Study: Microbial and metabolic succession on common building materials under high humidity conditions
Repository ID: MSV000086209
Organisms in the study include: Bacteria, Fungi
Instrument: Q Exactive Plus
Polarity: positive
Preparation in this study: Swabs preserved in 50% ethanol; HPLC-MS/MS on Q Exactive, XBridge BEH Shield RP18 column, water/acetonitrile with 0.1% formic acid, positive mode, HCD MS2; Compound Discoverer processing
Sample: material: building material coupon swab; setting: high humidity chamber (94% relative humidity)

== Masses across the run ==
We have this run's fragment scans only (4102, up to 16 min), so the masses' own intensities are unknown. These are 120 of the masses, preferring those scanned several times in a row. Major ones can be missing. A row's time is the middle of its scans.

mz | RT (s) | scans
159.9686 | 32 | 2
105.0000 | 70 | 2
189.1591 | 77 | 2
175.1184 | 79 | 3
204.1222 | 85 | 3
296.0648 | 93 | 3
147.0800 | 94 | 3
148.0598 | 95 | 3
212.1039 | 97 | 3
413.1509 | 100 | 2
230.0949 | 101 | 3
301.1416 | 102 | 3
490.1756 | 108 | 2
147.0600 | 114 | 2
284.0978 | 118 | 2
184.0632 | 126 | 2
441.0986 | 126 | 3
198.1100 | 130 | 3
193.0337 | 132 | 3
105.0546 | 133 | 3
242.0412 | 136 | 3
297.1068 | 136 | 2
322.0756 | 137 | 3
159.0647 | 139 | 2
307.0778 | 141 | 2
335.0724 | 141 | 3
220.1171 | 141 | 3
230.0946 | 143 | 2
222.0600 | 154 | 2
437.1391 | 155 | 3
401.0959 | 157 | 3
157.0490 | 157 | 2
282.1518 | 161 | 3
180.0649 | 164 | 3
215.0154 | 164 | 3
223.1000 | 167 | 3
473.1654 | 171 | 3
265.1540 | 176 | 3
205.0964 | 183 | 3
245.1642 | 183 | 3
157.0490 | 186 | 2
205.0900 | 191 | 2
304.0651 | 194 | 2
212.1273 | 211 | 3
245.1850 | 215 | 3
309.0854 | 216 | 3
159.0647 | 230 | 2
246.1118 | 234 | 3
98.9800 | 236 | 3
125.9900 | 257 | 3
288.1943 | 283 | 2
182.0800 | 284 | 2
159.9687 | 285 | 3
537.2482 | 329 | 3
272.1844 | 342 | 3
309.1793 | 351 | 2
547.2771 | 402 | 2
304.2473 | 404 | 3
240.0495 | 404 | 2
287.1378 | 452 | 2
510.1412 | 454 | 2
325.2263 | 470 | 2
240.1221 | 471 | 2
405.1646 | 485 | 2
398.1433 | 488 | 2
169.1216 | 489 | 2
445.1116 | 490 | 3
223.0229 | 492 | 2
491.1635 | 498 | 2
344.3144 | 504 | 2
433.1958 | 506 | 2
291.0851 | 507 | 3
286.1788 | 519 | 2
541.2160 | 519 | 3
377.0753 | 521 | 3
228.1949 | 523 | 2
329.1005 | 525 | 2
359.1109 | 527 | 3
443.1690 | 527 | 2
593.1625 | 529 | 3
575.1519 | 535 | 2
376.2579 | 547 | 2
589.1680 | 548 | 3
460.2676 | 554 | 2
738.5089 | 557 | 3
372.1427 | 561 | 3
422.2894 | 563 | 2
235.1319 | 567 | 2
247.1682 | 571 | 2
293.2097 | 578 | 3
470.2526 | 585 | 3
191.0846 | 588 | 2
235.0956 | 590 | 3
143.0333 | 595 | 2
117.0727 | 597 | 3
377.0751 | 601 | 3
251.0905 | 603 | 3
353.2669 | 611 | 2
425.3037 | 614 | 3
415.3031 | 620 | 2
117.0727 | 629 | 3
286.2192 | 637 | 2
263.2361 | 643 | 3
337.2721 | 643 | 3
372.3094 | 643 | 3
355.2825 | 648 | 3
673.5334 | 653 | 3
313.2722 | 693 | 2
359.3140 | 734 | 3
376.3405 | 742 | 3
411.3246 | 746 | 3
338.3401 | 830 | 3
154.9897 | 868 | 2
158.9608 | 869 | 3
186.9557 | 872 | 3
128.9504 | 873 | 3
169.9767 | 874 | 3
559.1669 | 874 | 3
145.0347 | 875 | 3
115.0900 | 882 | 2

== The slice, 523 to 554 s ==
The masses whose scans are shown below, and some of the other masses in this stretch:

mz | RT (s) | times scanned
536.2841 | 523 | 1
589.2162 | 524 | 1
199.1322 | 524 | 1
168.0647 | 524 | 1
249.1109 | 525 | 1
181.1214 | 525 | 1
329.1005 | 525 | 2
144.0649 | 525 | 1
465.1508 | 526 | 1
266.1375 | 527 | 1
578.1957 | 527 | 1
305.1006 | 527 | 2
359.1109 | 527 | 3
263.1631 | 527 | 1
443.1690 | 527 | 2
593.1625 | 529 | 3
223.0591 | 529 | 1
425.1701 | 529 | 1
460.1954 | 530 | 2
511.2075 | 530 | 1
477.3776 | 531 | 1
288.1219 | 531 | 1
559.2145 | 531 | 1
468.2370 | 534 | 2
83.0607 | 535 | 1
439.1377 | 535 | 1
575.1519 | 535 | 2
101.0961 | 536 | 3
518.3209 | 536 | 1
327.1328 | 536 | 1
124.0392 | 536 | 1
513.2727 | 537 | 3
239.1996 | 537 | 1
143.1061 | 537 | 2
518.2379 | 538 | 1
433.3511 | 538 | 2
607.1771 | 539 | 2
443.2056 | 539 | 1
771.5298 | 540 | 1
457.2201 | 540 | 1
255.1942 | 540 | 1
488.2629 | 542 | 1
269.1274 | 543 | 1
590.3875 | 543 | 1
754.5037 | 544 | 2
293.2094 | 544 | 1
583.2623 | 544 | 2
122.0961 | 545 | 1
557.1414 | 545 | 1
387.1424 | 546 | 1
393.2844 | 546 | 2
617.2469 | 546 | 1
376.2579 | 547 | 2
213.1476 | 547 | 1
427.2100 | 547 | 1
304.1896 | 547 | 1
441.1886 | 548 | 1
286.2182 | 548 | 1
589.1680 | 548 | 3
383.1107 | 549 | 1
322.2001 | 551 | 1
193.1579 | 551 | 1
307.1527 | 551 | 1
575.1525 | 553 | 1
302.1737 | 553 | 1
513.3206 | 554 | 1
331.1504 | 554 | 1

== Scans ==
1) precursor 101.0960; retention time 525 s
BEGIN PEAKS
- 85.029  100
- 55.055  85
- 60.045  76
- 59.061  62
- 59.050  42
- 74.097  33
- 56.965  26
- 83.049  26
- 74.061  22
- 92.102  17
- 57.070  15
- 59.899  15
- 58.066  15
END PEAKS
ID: Assigned ions: 59.050 C3H7O+, 57.070 C4H9+, 55.055 C4H7+. C6H13O+; most likely C6H12O as [M+H]+. No structure assigned. Some main peaks are unassigned, so the spectrum may be mixed.

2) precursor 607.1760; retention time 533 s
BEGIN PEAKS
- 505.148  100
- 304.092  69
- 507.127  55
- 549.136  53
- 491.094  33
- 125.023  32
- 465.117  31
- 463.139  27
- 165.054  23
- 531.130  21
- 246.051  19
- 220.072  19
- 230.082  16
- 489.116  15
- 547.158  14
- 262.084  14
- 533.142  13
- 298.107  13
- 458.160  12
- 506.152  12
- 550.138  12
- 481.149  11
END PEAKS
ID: Peaks explained: 549.136 C29H25O11+, 507.127 C27H23O10+, 505.148 C28H25O9+, 125.023 C6H5O3+. Composition C32H31O12+; not identified further. Likely class: Naphthopyrans.

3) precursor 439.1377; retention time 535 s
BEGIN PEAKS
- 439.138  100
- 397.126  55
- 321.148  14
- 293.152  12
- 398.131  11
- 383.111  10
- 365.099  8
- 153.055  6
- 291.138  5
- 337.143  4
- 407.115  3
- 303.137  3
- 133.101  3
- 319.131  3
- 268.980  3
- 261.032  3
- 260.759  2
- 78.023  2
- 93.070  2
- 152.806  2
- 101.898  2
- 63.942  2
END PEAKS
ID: C24H23O8+; most likely C24H22O8 as [M+H]+. No structure assigned.

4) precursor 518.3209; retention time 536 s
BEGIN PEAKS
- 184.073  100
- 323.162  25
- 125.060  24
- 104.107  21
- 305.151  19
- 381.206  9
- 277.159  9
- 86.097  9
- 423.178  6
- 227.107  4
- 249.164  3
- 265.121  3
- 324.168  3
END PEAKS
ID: Assigned product ions: 323.162 C14H28O6P+, 305.151 C14H26O5P+, 277.159 C20H21O+, 184.073 C5H15NO4P+, 125.060 C7H9O2+, 104.107 C5H14NO+. Level 3: LPC 18:3 | C26H48NO7P | [M+H]+. The chain is known only by its carbons and double bonds.

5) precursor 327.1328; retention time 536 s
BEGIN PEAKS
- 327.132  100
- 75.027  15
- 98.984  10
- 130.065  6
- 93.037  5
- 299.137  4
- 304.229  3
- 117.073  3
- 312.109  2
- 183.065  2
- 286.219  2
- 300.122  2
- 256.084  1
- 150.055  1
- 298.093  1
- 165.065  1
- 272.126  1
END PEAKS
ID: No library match. No formula scored well. Mass differences fit HCN to 300.122. By mass alone: 130.065 C9H8N+.

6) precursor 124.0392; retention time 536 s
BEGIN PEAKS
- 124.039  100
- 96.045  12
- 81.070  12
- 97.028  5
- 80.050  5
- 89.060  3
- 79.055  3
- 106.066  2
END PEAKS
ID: C6H6NO2+; most likely C6H5NO2 as [M+H]+. No structure assigned.
Ranked candidates for C6H5NO2 [M+H]+: 0.08 nicotinic acid, O=C(O)c1cccnc1 | 0.04 Isonicotinic acid, O=C(O)c1ccncc1 | 0.88 something else

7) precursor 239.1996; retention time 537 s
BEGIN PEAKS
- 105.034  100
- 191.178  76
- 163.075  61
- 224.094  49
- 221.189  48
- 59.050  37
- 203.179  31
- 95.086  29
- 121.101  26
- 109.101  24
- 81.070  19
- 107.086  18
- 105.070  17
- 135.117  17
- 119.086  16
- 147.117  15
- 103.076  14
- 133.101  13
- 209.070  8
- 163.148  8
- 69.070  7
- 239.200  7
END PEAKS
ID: Fragment formulas: 221.189 C15H25O+, 191.178 C14H23+. C15H27O2+; most likely C15H26O2 as [M+H]+. No structure assigned.

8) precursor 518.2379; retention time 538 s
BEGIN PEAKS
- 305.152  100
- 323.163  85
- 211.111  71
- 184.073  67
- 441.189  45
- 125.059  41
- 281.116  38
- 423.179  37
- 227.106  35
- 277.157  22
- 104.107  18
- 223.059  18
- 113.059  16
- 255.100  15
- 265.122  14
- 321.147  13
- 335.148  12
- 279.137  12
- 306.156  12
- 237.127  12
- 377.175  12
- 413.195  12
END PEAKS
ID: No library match. Ranked ion formulas (unconfirmed): C27H36NO9+, score 0.44. By mass alone: 125.059 C7H9O2+, 113.059 C6H9O2+, 104.107 C5H14NO+.

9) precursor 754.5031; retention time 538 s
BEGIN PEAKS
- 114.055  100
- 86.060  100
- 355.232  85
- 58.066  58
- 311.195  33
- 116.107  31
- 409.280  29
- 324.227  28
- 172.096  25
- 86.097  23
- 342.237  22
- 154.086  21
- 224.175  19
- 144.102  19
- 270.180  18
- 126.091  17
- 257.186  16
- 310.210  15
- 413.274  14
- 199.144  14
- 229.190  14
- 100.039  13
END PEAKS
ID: C37H68N7O9+; most likely C37H67N7O9 as [M+H]+. No structure assigned.

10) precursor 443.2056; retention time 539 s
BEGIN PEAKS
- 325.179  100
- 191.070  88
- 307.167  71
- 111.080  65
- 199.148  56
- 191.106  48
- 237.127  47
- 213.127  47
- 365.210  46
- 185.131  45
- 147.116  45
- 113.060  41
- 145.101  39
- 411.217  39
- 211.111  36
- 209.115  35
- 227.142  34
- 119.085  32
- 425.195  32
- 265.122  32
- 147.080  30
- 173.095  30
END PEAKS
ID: Tentative composition C25H31O7+.

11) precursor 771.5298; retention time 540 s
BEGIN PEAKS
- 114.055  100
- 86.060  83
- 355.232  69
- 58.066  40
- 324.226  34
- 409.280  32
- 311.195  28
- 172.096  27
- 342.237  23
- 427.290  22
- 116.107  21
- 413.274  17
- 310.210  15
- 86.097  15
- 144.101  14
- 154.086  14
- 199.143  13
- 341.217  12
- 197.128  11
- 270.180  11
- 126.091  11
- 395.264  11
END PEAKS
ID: Comes out with scan 9, and together they fit one molecule, C37H67N7O9, as [M+H]+ there and [M+NH4]+ here. That would make the ion C37H71N8O9+.

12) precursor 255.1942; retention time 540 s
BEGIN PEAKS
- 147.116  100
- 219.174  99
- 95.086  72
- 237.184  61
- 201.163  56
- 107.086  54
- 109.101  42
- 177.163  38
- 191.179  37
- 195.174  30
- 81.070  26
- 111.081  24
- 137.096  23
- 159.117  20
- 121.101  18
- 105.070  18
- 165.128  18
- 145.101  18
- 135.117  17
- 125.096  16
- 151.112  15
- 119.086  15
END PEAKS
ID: Composition C15H27O3+; not identified further.

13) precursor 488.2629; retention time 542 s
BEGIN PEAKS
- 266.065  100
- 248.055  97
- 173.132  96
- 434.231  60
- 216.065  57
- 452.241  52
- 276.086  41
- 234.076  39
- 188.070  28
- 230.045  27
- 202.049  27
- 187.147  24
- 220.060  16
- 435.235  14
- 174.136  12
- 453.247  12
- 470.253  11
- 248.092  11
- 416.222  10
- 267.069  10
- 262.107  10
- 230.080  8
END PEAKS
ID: C27H38NO7+; most likely C27H37NO7 as [M+H]+. No structure assigned.

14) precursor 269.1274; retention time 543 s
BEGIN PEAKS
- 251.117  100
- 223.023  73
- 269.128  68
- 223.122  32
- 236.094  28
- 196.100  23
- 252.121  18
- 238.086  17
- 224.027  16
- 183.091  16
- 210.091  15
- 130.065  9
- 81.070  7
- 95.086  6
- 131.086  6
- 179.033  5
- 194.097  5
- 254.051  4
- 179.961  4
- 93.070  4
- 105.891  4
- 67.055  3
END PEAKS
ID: Assigned product ions: 251.117 C16H15N2O+, 238.086 C15H12NO2+, 223.122 C15H15N2+, 210.091 C14H12NO+, 183.091 C12H11N2+, 130.065 C9H8N+. C16H17N2O2+; most likely C16H16N2O2 as [M+H]+. No structure assigned.
Ranked candidates for C16H16N2O2 [M+H]+: 0.21 Rugulovasine B, CNC1Cc2c[nH]c3cccc(c23)C12C=C(C)C(=O)O2 | 0.14 CC1=CC2(O)c3cccc4[nH]cc(c34)CC2N(C)C1=O | 0.03 CN1C=C(C(=O)O)C2CC1Cc1c[nH]c3cccc2c13 | 0.62 something else

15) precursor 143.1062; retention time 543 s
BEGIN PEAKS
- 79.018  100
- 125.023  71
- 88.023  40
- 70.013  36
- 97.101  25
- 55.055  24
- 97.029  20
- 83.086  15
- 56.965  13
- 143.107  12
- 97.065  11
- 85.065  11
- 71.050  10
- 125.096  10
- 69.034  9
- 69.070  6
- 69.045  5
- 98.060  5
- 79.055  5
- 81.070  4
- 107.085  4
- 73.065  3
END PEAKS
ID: Fragment formulas: 97.101 C7H13+, 97.065 C6H9O+, 85.065 C5H9O+, 83.086 C6H11+, 71.050 C4H7O+, 55.055 C4H7+. C8H15O2+; most likely C8H14O2 as [M+H]+. No structure assigned. Some main peaks are unassigned, so the spectrum may be mixed.

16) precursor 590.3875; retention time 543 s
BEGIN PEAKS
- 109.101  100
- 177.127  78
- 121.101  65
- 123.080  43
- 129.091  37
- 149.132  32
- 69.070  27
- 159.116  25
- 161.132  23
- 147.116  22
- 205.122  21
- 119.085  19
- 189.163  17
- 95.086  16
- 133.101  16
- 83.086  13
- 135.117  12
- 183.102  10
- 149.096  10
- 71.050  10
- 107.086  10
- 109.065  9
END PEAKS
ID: Peaks explained: 177.127 C12H17O+, 121.101 C9H13+, 109.101 C8H13+. Tentative composition C30H56NO10+.

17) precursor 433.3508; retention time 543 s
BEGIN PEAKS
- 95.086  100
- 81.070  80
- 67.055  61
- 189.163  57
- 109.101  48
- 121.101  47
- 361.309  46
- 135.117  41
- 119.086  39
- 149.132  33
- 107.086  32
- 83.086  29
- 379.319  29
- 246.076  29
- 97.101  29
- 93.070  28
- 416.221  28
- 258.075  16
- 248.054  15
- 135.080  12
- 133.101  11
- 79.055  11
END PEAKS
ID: Assigned product ions: 95.086 C7H11+, 81.070 C6H9+. C24H49O6+; most likely C24H48O6 as [M+H]+. No structure assigned.
Ranked candidates for C24H48O6 [M+H]+: 0.06 CCCCCCCC(O)C(O)CCC(O)C(O)CCCCCCCCCCC(=O)O (in silico) | 0.04 Tetrasclerol F, CCCCCCCCCC(O)C(O)CCC(O)C(O)CCCCCCCCC(=O)O | 0.90 something else

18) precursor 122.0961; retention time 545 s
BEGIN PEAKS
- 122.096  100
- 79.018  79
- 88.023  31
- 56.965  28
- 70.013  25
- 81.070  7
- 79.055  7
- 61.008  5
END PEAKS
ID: Composition C8H12N+; not identified further. This scan alone may not settle the call. Some main peaks are unassigned, so the spectrum may be mixed.

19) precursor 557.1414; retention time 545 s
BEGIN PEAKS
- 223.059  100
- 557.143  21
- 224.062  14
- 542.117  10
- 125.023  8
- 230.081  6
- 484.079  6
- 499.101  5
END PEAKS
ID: Composition C31H25O10+; not identified further. Another ion of the same compound would help confirm this.

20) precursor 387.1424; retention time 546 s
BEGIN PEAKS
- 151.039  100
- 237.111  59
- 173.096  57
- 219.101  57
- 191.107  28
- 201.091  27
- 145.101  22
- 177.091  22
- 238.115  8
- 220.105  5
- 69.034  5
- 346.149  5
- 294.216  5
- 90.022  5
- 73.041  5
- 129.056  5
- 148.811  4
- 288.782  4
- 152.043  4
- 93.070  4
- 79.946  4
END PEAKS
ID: C21H23O7+; most likely C21H22O7 as [M+H]+. No structure assigned.
Ranked candidates for C21H22O7 [M+H]+: 0.25 CC=CC1=CC2=C(CO1)C(OC(=O)c1c(C)cc(O)cc1O)C(C)(O)C(=O)C2 | 0.75 something else

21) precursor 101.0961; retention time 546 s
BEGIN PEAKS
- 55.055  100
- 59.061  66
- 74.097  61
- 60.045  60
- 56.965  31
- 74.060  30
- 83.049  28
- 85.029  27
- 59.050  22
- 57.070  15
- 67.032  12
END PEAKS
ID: C6H13O+; most likely C6H12O as [M+H]+. No structure assigned.

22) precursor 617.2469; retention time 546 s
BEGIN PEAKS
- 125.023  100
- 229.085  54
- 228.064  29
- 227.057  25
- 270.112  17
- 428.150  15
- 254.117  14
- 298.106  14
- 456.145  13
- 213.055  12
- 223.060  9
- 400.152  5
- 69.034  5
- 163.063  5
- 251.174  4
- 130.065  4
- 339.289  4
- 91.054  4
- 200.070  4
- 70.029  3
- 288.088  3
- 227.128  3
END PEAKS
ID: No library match. Ranked ion formulas (unconfirmed): C34H37N2O9+, score 0.19. By mass alone: 125.023 C6H5O3+.

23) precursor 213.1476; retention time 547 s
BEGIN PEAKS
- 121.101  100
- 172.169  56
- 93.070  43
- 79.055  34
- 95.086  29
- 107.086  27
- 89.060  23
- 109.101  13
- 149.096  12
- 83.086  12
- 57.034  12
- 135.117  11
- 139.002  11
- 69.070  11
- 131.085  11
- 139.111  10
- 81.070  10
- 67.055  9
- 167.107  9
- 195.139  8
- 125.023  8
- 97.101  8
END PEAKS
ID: C12H21O3+; most likely C12H20O3 as [M+H]+. No structure assigned.

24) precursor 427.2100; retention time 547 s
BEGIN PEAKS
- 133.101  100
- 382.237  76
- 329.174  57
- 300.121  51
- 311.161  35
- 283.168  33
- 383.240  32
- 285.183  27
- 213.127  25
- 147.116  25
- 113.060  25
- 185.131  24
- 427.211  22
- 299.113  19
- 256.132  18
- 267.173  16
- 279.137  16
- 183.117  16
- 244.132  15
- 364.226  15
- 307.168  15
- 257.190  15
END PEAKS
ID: C25H31O6+; most likely C25H30O6 as [M+H]+. No structure assigned.
Ranked candidates for C25H30O6 [M+H]+: 0.43 Isoaustinone, C=C1C2(C)CC3=C(C)C4(C=CC(=O)OC4(C)C)CCC3(C)C13C(=O)OC(C)C3(O)C2=O | 0.57 something else

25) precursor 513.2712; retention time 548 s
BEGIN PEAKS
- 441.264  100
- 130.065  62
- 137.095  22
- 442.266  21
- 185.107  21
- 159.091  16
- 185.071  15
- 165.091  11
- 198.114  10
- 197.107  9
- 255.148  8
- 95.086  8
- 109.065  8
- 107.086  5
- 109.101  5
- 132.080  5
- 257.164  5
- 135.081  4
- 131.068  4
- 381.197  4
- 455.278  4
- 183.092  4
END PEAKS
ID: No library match. No formula scored well. By mass alone: 159.091 C10H11N2+, 130.065 C9H8N+, 109.065 C7H9O+, 107.086 C8H11+, 95.086 C7H11+.

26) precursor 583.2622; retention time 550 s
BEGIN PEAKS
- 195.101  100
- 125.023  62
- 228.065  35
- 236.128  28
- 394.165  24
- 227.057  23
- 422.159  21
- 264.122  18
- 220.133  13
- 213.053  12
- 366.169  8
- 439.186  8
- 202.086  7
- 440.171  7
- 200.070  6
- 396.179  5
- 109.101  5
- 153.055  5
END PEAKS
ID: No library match. Ranked ion formulas (unconfirmed): C31H39N2O9+, score 0.18. By mass alone: 125.023 C6H5O3+, 109.101 C8H13+.

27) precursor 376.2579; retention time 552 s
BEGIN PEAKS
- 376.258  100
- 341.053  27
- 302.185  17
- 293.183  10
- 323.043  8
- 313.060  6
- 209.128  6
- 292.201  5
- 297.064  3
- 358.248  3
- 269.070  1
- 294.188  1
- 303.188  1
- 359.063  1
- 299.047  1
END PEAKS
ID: Composition C21H34N3O3+; not identified further. This scan alone may not settle the call.

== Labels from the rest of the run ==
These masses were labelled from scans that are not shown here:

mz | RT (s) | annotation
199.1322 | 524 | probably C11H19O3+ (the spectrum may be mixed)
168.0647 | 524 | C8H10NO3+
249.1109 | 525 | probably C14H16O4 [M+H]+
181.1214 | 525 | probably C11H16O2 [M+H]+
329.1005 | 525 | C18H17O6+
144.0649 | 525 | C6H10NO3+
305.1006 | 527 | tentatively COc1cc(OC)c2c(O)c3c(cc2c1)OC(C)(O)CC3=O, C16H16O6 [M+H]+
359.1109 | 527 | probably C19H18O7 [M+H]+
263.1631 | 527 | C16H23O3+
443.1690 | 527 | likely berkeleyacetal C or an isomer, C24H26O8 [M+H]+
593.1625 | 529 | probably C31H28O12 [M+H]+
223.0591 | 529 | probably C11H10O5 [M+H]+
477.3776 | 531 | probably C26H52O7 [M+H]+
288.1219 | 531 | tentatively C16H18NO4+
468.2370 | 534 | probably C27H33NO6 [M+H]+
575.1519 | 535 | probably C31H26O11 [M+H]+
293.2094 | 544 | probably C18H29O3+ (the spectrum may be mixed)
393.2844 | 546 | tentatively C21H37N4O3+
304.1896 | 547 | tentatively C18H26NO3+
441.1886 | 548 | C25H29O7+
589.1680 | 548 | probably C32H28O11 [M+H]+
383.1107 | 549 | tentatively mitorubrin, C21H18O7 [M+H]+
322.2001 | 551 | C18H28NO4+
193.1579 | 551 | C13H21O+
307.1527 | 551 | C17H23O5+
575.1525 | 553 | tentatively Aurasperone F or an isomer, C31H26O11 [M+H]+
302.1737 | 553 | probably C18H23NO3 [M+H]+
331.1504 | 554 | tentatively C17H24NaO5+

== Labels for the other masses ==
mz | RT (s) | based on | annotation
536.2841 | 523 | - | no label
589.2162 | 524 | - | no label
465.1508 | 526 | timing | probably [M+Na]+ of the molecule that gives 443.1690 (likely berkeleyacetal C or an isomer)
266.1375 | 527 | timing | probably [M+NH4]+ of the molecule that gives 249.1109 (C14H16O4)
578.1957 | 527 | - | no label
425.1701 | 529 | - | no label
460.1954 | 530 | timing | probably [M+NH4]+ of the molecule that gives 443.1690 (likely berkeleyacetal C or an isomer)
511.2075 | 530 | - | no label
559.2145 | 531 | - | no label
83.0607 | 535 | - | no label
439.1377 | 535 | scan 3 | probably C24H22O8 [M+H]+
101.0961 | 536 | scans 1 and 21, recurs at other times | probably C6H12O [M+H]+ (the spectrum may be mixed) (perhaps background, or a peak's tail)
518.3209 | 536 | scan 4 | LPC 18:3, C26H48NO7P [M+H]+
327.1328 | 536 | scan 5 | no label
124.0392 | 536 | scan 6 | probably C6H5NO2 [M+H]+
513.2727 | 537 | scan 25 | no label
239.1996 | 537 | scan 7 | probably C15H26O2 [M+H]+
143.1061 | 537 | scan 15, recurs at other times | probably C8H14O2 [M+H]+ (the spectrum may be mixed) (perhaps background, or a peak's tail)
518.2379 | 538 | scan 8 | no label
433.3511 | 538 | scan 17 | probably C24H48O6 [M+H]+
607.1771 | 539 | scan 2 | C32H31O12+
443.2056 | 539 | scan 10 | tentatively C25H31O7+
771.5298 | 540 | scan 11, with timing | probably [M+NH4]+ of the molecule that gives 754.5037 (C37H67N7O9)
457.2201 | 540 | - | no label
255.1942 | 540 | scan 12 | C15H27O3+
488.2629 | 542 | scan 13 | probably C27H37NO7 [M+H]+
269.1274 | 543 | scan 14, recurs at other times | probably C16H16N2O2 [M+H]+ (perhaps background, or a peak's tail)
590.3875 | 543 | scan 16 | tentatively C30H56NO10+
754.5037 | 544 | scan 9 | probably C37H67N7O9 [M+H]+
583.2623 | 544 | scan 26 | no label
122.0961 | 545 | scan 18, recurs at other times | probably C8H12N+ (the spectrum may be mixed) (perhaps background, or a peak's tail)
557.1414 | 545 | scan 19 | probably C31H25O10+
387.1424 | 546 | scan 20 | probably C21H22O7 [M+H]+
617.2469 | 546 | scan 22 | no label
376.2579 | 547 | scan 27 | probably C21H34N3O3+
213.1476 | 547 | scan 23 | probably C12H20O3 [M+H]+
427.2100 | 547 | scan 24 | probably C25H30O6 [M+H]+
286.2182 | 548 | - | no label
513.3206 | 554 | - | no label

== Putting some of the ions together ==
- At 525 s, 2 masses probably come from one molecule, C14H16O4: 249.1109 [M+H]+ and 266.1375 [M+NH4]+.
- At 527 s, 3 masses probably come from one molecule, likely berkeleyacetal C or an isomer (C24H26O8): 443.1690 [M+H]+, 465.1508 [M+Na]+ and 460.1954 [M+NH4]+.
- At 544 s, 2 masses probably come from one molecule, C37H67N7O9: 754.5037 [M+H]+ and 771.5298 [M+NH4]+.